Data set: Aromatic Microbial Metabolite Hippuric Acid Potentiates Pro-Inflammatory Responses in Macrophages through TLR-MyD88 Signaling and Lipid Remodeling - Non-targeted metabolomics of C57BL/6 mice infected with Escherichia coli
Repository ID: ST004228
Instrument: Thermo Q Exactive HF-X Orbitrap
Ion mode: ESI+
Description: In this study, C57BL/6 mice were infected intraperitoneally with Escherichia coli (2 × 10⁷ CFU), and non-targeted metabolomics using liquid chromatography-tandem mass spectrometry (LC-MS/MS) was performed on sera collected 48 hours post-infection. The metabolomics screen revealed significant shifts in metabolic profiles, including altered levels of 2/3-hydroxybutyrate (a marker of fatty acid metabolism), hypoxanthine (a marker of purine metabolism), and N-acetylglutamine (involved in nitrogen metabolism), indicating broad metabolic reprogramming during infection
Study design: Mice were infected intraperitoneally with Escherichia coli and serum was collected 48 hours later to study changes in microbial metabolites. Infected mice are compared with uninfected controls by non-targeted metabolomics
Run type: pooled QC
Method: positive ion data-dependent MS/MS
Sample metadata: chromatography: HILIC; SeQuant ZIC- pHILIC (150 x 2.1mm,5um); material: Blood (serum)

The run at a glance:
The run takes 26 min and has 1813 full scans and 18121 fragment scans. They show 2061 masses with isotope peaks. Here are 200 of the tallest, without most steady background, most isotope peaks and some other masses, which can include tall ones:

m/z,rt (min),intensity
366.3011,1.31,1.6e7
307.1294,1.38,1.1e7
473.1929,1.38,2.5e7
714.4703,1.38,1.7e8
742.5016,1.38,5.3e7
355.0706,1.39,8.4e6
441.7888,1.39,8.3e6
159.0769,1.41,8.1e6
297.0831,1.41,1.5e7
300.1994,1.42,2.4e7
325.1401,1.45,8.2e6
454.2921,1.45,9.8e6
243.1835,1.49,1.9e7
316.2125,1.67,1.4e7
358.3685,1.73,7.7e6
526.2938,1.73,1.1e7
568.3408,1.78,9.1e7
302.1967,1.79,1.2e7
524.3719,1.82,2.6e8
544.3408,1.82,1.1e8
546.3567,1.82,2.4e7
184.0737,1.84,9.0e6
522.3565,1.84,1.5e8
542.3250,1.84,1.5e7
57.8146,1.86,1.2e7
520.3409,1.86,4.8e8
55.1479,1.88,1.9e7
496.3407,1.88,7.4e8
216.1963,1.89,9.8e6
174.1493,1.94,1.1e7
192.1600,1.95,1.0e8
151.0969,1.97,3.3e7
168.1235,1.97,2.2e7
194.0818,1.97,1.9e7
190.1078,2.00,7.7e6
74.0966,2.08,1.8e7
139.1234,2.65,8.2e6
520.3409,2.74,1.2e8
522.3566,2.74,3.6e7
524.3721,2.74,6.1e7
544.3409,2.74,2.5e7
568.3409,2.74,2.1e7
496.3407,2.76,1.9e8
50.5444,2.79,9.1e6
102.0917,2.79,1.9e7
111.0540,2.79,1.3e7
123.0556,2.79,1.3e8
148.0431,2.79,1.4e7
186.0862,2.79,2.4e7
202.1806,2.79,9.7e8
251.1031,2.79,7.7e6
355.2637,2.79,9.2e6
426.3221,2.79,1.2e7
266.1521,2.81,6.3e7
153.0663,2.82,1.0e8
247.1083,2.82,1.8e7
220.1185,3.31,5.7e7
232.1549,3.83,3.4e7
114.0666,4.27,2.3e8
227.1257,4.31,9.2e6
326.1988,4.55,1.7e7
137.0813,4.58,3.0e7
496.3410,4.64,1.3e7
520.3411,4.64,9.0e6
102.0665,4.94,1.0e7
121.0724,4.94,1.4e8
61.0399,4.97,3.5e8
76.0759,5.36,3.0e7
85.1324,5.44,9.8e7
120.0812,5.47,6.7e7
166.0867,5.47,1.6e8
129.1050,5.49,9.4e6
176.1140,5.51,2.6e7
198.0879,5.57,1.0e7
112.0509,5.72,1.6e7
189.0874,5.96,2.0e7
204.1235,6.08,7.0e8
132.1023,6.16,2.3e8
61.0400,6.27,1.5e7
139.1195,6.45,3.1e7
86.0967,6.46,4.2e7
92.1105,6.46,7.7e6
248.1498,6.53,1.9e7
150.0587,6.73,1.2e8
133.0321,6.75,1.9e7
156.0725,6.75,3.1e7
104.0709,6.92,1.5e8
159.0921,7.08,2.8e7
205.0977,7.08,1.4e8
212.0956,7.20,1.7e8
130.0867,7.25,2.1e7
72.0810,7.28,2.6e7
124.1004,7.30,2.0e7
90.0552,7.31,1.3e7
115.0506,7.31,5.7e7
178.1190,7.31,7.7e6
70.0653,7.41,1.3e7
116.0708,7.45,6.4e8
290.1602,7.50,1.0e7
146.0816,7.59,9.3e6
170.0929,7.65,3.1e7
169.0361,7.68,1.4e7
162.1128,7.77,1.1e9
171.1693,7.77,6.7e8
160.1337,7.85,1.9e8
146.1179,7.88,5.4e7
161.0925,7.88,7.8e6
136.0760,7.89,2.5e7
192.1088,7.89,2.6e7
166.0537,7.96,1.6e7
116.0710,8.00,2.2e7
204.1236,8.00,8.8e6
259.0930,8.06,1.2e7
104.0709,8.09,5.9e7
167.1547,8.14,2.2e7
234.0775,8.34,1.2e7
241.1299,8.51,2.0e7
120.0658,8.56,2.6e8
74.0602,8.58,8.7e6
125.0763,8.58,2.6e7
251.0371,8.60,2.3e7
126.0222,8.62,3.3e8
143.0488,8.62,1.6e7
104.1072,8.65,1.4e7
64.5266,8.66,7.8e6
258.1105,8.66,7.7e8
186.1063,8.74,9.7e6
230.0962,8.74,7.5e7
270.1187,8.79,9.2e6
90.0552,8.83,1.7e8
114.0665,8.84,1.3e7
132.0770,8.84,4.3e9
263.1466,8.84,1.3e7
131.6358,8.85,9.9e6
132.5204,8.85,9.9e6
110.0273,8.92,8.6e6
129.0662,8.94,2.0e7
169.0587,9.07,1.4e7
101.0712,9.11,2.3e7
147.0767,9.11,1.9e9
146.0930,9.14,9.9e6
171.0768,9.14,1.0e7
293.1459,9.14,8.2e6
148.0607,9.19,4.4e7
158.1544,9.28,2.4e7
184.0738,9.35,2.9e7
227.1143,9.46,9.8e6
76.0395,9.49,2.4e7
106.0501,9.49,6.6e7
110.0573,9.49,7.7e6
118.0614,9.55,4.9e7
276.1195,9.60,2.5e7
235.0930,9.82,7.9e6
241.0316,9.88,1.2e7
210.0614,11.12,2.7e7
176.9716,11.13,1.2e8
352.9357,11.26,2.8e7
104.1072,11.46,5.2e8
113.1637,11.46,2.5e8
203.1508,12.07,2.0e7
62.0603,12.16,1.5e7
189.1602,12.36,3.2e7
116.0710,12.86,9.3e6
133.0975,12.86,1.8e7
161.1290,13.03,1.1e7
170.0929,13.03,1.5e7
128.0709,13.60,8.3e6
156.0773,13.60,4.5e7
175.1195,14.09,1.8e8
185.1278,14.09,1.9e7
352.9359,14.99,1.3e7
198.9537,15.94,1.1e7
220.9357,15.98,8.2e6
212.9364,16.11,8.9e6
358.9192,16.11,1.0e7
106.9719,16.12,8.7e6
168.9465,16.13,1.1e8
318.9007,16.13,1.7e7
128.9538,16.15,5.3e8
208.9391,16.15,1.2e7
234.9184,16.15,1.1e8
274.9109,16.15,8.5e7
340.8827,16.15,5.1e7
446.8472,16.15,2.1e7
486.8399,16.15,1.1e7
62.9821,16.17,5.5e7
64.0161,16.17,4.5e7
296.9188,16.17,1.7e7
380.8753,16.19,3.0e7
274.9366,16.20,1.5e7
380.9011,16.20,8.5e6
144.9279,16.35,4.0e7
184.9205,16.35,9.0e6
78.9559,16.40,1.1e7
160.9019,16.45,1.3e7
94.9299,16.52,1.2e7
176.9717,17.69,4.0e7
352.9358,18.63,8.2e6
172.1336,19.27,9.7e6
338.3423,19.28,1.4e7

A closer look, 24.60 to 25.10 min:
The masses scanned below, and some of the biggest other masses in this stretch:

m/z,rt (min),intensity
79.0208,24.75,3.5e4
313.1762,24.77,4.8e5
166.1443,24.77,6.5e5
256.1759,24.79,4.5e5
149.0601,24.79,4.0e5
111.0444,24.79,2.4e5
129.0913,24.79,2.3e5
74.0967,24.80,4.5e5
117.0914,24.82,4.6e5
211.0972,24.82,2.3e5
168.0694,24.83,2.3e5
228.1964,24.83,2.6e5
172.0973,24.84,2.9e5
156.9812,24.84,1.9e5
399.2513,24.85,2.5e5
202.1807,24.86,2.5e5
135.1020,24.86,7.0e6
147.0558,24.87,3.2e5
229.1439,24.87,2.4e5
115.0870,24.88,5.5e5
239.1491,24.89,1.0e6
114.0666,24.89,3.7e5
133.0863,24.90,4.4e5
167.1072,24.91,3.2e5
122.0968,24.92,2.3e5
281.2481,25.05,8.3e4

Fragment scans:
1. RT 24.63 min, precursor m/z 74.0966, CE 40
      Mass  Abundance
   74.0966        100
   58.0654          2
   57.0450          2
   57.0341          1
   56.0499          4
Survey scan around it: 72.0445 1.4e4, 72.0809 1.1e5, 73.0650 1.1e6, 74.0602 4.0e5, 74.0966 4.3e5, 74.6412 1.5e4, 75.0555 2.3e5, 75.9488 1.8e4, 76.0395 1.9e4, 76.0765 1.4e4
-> C4H12N+; most likely C4H11N as [M+H]+. No structure assigned. The spectrum may be mixed.

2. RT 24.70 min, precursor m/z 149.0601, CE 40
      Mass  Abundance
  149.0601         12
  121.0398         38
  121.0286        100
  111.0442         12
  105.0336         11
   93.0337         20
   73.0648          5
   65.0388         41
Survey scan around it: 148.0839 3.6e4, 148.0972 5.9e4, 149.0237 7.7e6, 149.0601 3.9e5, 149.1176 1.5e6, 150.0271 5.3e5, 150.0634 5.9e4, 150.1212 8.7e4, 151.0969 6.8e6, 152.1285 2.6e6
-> Ion formula C9H9O2+; adduct and structure open.
Candidates for C9H10O3 [M+H-H2O]+, with the chance of each:
Ethyl salicylate, CCOC(=O)c1ccccc1O, p=0.23
2-Ethoxybenzoic acid, CCOc1ccccc1C(=O)O, p=0.03
none of these, p=0.74

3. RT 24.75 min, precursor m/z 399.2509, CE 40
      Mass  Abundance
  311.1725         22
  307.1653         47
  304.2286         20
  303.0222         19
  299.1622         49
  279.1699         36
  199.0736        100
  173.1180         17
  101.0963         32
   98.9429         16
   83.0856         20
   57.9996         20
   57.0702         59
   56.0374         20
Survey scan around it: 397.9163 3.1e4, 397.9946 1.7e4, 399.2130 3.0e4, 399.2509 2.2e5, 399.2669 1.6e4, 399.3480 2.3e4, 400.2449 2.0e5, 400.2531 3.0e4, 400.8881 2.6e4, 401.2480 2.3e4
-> Assigned ions: 299.1622 C12H28O6P+, 199.0736 C6H16O5P+, 173.1180 C9H17O3+, 101.0963 C6H13O+, 83.0856 C6H11+, 57.0702 C4H9+. Likely Tri(butoxyethyl)phosphate, CCCCOCCOP(=O)(OCCOCCCC)OCCOCCCC (C18H39O7P, [M+H]+).
Candidates for C18H39O7P [M+H]+, with the chance of each:
Tri(butoxyethyl)phosphate, CCCCOCCOP(=O)(OCCOCCCC)OCCOCCCC, p=0.71
none of these, p=0.29

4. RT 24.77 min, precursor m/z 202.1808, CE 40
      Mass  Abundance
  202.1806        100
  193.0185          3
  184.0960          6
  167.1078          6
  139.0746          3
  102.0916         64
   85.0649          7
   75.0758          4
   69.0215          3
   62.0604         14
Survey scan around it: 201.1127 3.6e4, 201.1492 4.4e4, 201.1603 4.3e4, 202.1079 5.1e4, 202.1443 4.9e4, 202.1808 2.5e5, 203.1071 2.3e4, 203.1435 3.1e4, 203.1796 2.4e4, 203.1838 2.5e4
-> Tentatively 4-Hydroxy-1-(2-hydroxyethyl)-2,2,6,6-tetramethylpiperidine, CC1(C)CC(O)CC(C)(C)N1CCO or a related isomer (C11H23NO2, [M+H]+). Likely class: Piperidines.
Candidates for C11H23NO2 [M+H]+, with the chance of each:
4-Hydroxy-1-(2-hydroxyethyl)-2,2,6,6-tetramethylpiperidine, CC1(C)CC(O)CC(C)(C)N1CCO, p=0.38
1-(2-hydroxyethyl)-2,2,5,6-tetramethylpiperidin-4-ol, CC1C(O)CC(C)(C)N(CCO)C1C, p=0.04
1-(2-hydroxyethyl)-2,2,5,5-tetramethylpiperidin-4-ol, CC1(C)CN(CCO)C(C)(C)CC1O, p=0.04
none of these, p=0.54

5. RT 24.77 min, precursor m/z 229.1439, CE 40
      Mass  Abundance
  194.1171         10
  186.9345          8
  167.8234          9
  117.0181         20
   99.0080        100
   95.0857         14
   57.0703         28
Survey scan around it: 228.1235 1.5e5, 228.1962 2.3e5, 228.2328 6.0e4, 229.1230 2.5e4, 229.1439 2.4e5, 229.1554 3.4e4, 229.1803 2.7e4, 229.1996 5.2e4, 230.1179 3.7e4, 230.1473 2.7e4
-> Assigned ions: 117.0181 C4H5O4+, 99.0080 C4H3O3+, 95.0857 C7H11+, 57.0703 C4H9+. Ion formula C12H21O4+; adduct and structure open.

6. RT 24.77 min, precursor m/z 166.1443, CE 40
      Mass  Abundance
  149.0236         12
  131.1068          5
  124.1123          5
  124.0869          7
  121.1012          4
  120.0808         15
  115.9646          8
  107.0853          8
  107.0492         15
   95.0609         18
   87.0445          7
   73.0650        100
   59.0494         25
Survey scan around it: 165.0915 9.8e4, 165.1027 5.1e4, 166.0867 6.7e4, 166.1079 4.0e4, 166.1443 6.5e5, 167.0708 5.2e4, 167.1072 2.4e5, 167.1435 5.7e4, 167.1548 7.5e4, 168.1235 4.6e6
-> Assigned product ions: 87.0445 C4H7O2+, 73.0650 C4H9O+, 59.0494 C3H7O+. C7H20NO3+; most likely C7H16O3 as [M+NH4]+. No structure assigned. Likely class: Organooxygen compounds.
Candidates for C7H16O3 [M+NH4]+, with the chance of each:
1-(1-methoxypropan-2-yloxy)propan-2-ol, COCC(C)OCC(C)O, p=0.14
1-(2-methoxypropoxy)propan-2-ol, COC(C)COCC(C)O, p=0.04
2-(1-methoxypropan-2-yloxy)propan-1-ol, COCC(C)OC(C)CO, p=0.04
1-ethoxy-2-(2-methoxyethoxy)ethane, CCOCCOCCOC, p=0.03
none of these, p=0.75

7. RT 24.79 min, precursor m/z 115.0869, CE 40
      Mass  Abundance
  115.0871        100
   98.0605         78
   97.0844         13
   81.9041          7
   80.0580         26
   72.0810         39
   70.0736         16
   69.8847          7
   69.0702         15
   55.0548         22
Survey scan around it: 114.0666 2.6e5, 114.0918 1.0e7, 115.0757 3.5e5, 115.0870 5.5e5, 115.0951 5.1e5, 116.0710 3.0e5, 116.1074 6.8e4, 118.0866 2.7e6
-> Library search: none. No formula scored well. Mass differences fit NH3 to 98.0605, HNCO to 72.0810. Low-mass fragments fit 98.0605 C5H8NO+, 72.0810 C4H10N+, 69.0702 C5H9+, 55.0548 C4H7+. The spectrum may be mixed.

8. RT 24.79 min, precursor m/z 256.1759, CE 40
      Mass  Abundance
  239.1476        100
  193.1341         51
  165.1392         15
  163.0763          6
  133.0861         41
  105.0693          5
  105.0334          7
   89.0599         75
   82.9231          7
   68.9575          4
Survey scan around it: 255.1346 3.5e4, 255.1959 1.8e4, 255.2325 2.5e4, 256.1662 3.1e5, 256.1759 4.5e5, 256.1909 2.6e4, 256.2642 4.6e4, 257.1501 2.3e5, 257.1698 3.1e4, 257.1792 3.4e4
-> Ion formula probably C10H26NO6+. The call may need more than this one scan.

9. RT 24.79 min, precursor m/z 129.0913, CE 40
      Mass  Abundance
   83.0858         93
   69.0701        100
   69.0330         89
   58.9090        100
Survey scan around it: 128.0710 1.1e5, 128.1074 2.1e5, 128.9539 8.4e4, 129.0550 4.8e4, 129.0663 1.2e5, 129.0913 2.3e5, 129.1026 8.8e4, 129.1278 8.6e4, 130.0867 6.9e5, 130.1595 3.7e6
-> Peaks explained: 83.0858 C6H11+, 69.0701 C5H9+, 69.0330 C4H5O+. C7H13O2+; most likely C7H12O2 as [M+H]+. No structure assigned. The spectrum may be mixed.
Candidates for C7H12O2 [M+H]+, with the chance of each:
Methyl (Z)-3-hexenoate, CCC=CCC(=O)OC, p=0.37
5-propyloxolan-2-one, CCCC1CCC(=O)O1, p=0.11
1-Methoxy-3-methylene-2-pentanone, C=C(CC)C(=O)COC, p=0.07
none of these, p=0.45

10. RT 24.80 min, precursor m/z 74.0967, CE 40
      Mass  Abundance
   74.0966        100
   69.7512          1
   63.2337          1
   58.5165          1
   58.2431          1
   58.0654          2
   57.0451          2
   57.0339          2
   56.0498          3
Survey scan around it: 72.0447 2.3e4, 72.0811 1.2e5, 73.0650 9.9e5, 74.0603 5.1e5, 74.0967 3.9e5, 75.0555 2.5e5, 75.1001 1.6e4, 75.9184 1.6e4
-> Ion formula C4H12N+; adduct and structure open. This scan alone may not settle the call. The spectrum may be mixed.

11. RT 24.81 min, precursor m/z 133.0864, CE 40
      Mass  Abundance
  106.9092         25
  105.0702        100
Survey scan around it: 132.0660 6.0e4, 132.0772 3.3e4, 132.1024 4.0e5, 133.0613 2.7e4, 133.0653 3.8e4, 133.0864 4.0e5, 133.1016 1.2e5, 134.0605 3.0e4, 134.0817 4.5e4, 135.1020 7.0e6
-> Ion formula C6H13O3+; adduct and structure open. This scan alone may not settle the call.

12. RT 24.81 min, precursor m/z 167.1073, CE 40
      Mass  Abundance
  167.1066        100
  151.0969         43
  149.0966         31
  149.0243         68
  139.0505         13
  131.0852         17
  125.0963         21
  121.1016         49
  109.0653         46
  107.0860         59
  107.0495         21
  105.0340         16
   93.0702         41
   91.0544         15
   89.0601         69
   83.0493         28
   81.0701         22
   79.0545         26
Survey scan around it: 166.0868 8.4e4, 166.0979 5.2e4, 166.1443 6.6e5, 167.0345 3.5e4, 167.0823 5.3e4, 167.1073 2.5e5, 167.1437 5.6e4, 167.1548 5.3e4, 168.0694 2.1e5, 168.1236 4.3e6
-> Fragments: 121.1016 C9H13+, 109.0653 C7H9O+, 107.0860 C8H11+, 93.0702 C7H9+. C10H15O2+; most likely C10H14O2 as [M+H]+. No structure assigned. The spectrum may be mixed.

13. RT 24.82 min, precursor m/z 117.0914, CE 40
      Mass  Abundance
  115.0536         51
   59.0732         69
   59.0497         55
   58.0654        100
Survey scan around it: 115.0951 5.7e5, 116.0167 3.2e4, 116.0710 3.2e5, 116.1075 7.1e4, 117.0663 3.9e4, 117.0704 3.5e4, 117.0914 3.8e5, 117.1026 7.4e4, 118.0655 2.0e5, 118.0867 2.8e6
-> Ion formula C6H13O2+; adduct and structure open. Possibly formed in the source.

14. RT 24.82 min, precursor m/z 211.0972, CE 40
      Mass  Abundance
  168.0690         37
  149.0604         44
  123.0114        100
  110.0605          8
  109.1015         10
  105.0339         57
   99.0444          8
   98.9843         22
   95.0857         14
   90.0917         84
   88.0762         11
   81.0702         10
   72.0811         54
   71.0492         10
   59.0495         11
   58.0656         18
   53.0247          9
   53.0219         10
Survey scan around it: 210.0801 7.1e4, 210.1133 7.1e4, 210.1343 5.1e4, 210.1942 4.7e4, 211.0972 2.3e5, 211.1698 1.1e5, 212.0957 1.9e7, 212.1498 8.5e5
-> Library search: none. No formula scored well. Low-mass fragments fit 95.0857 C7H11+, 90.0917 C4H12NO+, 72.0811 C4H10N+, 59.0495 C3H7O+, 58.0656 C3H8N+.

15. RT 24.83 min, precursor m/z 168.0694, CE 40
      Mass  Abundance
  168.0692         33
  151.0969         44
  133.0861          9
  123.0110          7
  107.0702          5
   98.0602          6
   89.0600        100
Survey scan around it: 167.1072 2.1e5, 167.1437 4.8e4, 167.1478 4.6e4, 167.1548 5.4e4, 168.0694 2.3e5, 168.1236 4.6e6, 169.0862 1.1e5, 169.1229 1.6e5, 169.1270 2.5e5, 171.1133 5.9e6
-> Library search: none. No formula scored well. Low-mass fragments fit 89.0600 C4H9O2+. Possible markers: 89.0600 (polyethylene glycol unit). The spectrum may be mixed.

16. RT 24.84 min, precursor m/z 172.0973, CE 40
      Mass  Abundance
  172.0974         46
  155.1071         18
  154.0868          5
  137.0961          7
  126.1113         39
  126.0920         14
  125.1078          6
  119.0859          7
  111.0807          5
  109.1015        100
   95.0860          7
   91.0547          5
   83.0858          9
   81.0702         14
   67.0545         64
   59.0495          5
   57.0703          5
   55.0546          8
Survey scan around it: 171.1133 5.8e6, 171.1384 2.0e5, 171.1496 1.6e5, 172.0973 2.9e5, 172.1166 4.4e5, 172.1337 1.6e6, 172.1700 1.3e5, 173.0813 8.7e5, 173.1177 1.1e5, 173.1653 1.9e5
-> Fragment formulas: 126.0920 C7H12NO+, 83.0858 C6H11+, 81.0702 C6H9+, 67.0545 C5H7+. Ion formula C8H14NO3+; adduct and structure open. The spectrum may be mixed.

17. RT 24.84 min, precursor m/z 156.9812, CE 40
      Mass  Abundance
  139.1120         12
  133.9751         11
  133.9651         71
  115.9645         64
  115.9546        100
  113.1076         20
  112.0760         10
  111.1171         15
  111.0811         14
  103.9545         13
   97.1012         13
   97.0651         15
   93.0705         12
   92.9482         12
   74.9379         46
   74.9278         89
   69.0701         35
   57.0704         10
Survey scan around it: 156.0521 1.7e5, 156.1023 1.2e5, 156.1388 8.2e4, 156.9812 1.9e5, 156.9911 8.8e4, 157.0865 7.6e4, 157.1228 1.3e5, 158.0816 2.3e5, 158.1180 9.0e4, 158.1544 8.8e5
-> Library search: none. No formula scored well. The spectrum may be mixed.

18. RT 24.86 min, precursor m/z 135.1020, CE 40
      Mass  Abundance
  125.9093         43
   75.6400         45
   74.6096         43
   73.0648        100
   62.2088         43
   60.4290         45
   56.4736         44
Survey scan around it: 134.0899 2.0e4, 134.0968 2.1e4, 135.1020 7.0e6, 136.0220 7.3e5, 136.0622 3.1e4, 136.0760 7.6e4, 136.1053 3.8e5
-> Ion formula C6H15O3+; adduct and structure open. This scan alone may not settle the call. Much of the strong signal is not assigned to this ion.

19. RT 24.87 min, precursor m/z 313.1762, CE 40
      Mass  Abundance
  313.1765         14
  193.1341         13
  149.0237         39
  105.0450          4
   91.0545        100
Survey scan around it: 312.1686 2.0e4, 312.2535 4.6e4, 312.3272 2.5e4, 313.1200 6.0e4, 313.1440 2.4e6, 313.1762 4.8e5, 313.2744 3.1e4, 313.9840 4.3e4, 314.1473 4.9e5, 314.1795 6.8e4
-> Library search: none. Candidate ion formulas, none certain: C15H25N2O5+, score 0.96. If right, neutral C15H24N2O5, [M+H]+. If C15H25N2O5+: fragments: 193.1341 C11H17N2O+, 149.0237 C8H5O3+, 105.0450 C6H5N2+, 91.0545 C7H7+. The spectrum may be mixed.

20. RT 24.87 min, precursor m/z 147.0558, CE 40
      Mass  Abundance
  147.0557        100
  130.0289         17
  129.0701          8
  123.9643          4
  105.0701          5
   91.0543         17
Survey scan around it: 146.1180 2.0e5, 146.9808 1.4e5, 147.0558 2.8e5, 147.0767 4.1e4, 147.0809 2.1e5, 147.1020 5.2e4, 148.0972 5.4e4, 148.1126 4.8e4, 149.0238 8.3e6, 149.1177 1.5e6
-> C8H7N2O+; most likely C8H6N2O as [M+H]+. No structure assigned. The spectrum may be mixed.
Candidates for C8H6N2O [M+H]+, with the chance of each:
3-aminoisoindol-1-one, NC1=NC(=O)c2ccccc21, p=0.15
2-benzofuran-1,3-diimine, N=C1OC(=N)c2ccccc21, p=0.08
2H-phthalazin-1-one, O=c1[nH]ncc2ccccc12, p=0.05
4-quinazolinol, Oc1ncnc2ccccc12, p=0.05
none of these, p=0.67

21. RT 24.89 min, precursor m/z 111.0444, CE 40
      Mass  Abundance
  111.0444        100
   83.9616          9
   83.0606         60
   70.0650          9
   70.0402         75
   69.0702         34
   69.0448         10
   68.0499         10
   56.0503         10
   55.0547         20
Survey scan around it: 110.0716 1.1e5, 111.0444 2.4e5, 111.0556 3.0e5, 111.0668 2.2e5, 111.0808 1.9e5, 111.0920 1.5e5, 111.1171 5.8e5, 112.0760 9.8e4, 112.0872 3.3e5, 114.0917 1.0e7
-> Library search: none. No formula scored well. Low-mass fragments fit 70.0402 C2H4N3+, 69.0448 C3H5N2+, 55.0547 C4H7+. The spectrum may be mixed.

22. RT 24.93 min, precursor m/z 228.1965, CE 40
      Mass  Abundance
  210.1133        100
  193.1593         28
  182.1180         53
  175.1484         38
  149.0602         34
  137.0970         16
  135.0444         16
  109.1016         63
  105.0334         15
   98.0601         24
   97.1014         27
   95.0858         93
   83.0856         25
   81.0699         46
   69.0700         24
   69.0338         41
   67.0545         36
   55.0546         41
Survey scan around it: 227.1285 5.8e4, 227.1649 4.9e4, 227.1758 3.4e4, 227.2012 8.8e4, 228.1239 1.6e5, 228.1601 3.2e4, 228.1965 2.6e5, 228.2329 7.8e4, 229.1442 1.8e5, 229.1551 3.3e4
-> Assigned product ions: 109.1016 C8H13+, 95.0858 C7H11+, 81.0699 C6H9+, 69.0338 C4H5O+. Ion formula C13H26NO2+; adduct and structure open. The spectrum may be mixed.
Candidates for C13H25NO2 [M+H]+, with the chance of each:
13-aminotridec-8-enoic acid, NCCCCC=CCCCCCCC(=O)O, p=0.12
none of these, p=0.88

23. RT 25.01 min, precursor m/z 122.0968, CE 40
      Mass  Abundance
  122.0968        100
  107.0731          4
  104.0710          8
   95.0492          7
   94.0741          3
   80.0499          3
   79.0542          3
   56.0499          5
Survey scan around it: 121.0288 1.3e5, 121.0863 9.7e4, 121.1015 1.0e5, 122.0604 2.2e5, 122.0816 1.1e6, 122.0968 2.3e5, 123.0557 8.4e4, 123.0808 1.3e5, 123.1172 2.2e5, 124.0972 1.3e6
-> Fragment formulas: 80.0499 C5H6N+, 79.0542 C6H7+, 56.0499 C3H6N+. Ion formula C8H12N+; adduct and structure open. The spectrum may be mixed.

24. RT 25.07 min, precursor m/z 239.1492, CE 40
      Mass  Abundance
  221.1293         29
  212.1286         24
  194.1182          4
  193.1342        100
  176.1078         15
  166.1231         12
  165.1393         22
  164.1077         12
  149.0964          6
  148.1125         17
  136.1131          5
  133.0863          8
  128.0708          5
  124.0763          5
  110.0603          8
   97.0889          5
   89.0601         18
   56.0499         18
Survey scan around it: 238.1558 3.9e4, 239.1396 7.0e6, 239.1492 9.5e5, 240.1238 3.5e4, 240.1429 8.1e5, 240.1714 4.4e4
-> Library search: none. No formula scored well. Low-mass fragments fit 166.1231 C10H16NO+, 165.1393 C10H17N2+, 164.1077 C10H14NO+, 89.0601 C4H9O2+, 56.0499 C3H6N+. Possible markers: 89.0601 (polyethylene glycol unit). The spectrum may be mixed.

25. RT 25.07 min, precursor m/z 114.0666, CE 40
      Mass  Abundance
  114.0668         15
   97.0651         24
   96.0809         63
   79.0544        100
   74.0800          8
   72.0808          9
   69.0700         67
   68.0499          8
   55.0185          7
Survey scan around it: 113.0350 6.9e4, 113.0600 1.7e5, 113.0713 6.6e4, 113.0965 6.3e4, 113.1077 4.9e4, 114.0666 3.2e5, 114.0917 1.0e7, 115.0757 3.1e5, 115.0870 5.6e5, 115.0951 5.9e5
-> Ion formula probably C4H8N3O+. The call may need more than this one scan. The spectrum may be mixed.

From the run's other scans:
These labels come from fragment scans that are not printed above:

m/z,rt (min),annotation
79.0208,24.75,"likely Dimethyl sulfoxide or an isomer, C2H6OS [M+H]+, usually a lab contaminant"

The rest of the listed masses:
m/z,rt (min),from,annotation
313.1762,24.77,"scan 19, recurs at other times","unassigned (perhaps background, or a peak's tail)"
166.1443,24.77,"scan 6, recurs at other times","probably C7H16O3 [M+NH4]+ (perhaps background, or a peak's tail)"
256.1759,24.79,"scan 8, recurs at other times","tentatively C10H26NO6+ (perhaps background, or a peak's tail)"
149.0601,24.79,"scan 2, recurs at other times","C9H9O2+ (perhaps background, or a peak's tail)"
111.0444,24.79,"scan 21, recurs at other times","unassigned (perhaps background, or a peak's tail)"
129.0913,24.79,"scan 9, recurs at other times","probably C7H12O2 [M+H]+ (the spectrum may be mixed) (perhaps background, or a peak's tail)"
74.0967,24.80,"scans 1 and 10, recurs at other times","probably C4H11N [M+H]+ (the spectrum may be mixed) (perhaps background, or a peak's tail)"
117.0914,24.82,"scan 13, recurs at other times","probably C6H13O2+ (perhaps background, or a peak's tail)"
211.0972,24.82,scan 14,unassigned
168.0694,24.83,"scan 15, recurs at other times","unassigned (perhaps background, or a peak's tail)"
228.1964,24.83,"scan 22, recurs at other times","C13H26NO2+ (the spectrum may be mixed) (perhaps background, or a peak's tail)"
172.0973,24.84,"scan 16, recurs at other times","probably C8H14NO3+ (the spectrum may be mixed) (perhaps background, or a peak's tail)"
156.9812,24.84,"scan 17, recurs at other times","unassigned (perhaps background, or a peak's tail)"
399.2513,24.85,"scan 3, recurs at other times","likely Tri(butoxyethyl)phosphate, C18H39O7P [M+H]+, usually a lab contaminant (perhaps background, or a peak's tail)"
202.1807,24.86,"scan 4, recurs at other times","tentatively 4-Hydroxy-1-(2-hydroxyethyl)-2,2,6,6-tetramethylpiperidine or an isomer, C11H23NO2 [M+H]+, usually a lab contaminant (perhaps background, or a peak's tail)"
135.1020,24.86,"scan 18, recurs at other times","probably C6H15O3+ (the spectrum may be mixed) (perhaps background, or a peak's tail)"
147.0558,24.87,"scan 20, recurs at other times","probably C8H6N2O [M+H]+ (the spectrum may be mixed) (perhaps background, or a peak's tail)"
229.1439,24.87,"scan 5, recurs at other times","C12H21O4+ (perhaps background, or a peak's tail)"
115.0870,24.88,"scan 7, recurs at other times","unassigned (perhaps background, or a peak's tail)"
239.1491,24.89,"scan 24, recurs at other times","unassigned (perhaps background, or a peak's tail)"
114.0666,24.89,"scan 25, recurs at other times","tentatively C4H8N3O+ (the spectrum may be mixed) (perhaps background, or a peak's tail)"
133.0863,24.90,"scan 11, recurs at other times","probably C6H13O3+ (perhaps background, or a peak's tail)"
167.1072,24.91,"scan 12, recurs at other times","probably C10H14O2 [M+H]+ (the spectrum may be mixed) (perhaps background, or a peak's tail)"
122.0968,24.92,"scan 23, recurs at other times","probably C8H12N+ (the spectrum may be mixed) (perhaps background, or a peak's tail)"
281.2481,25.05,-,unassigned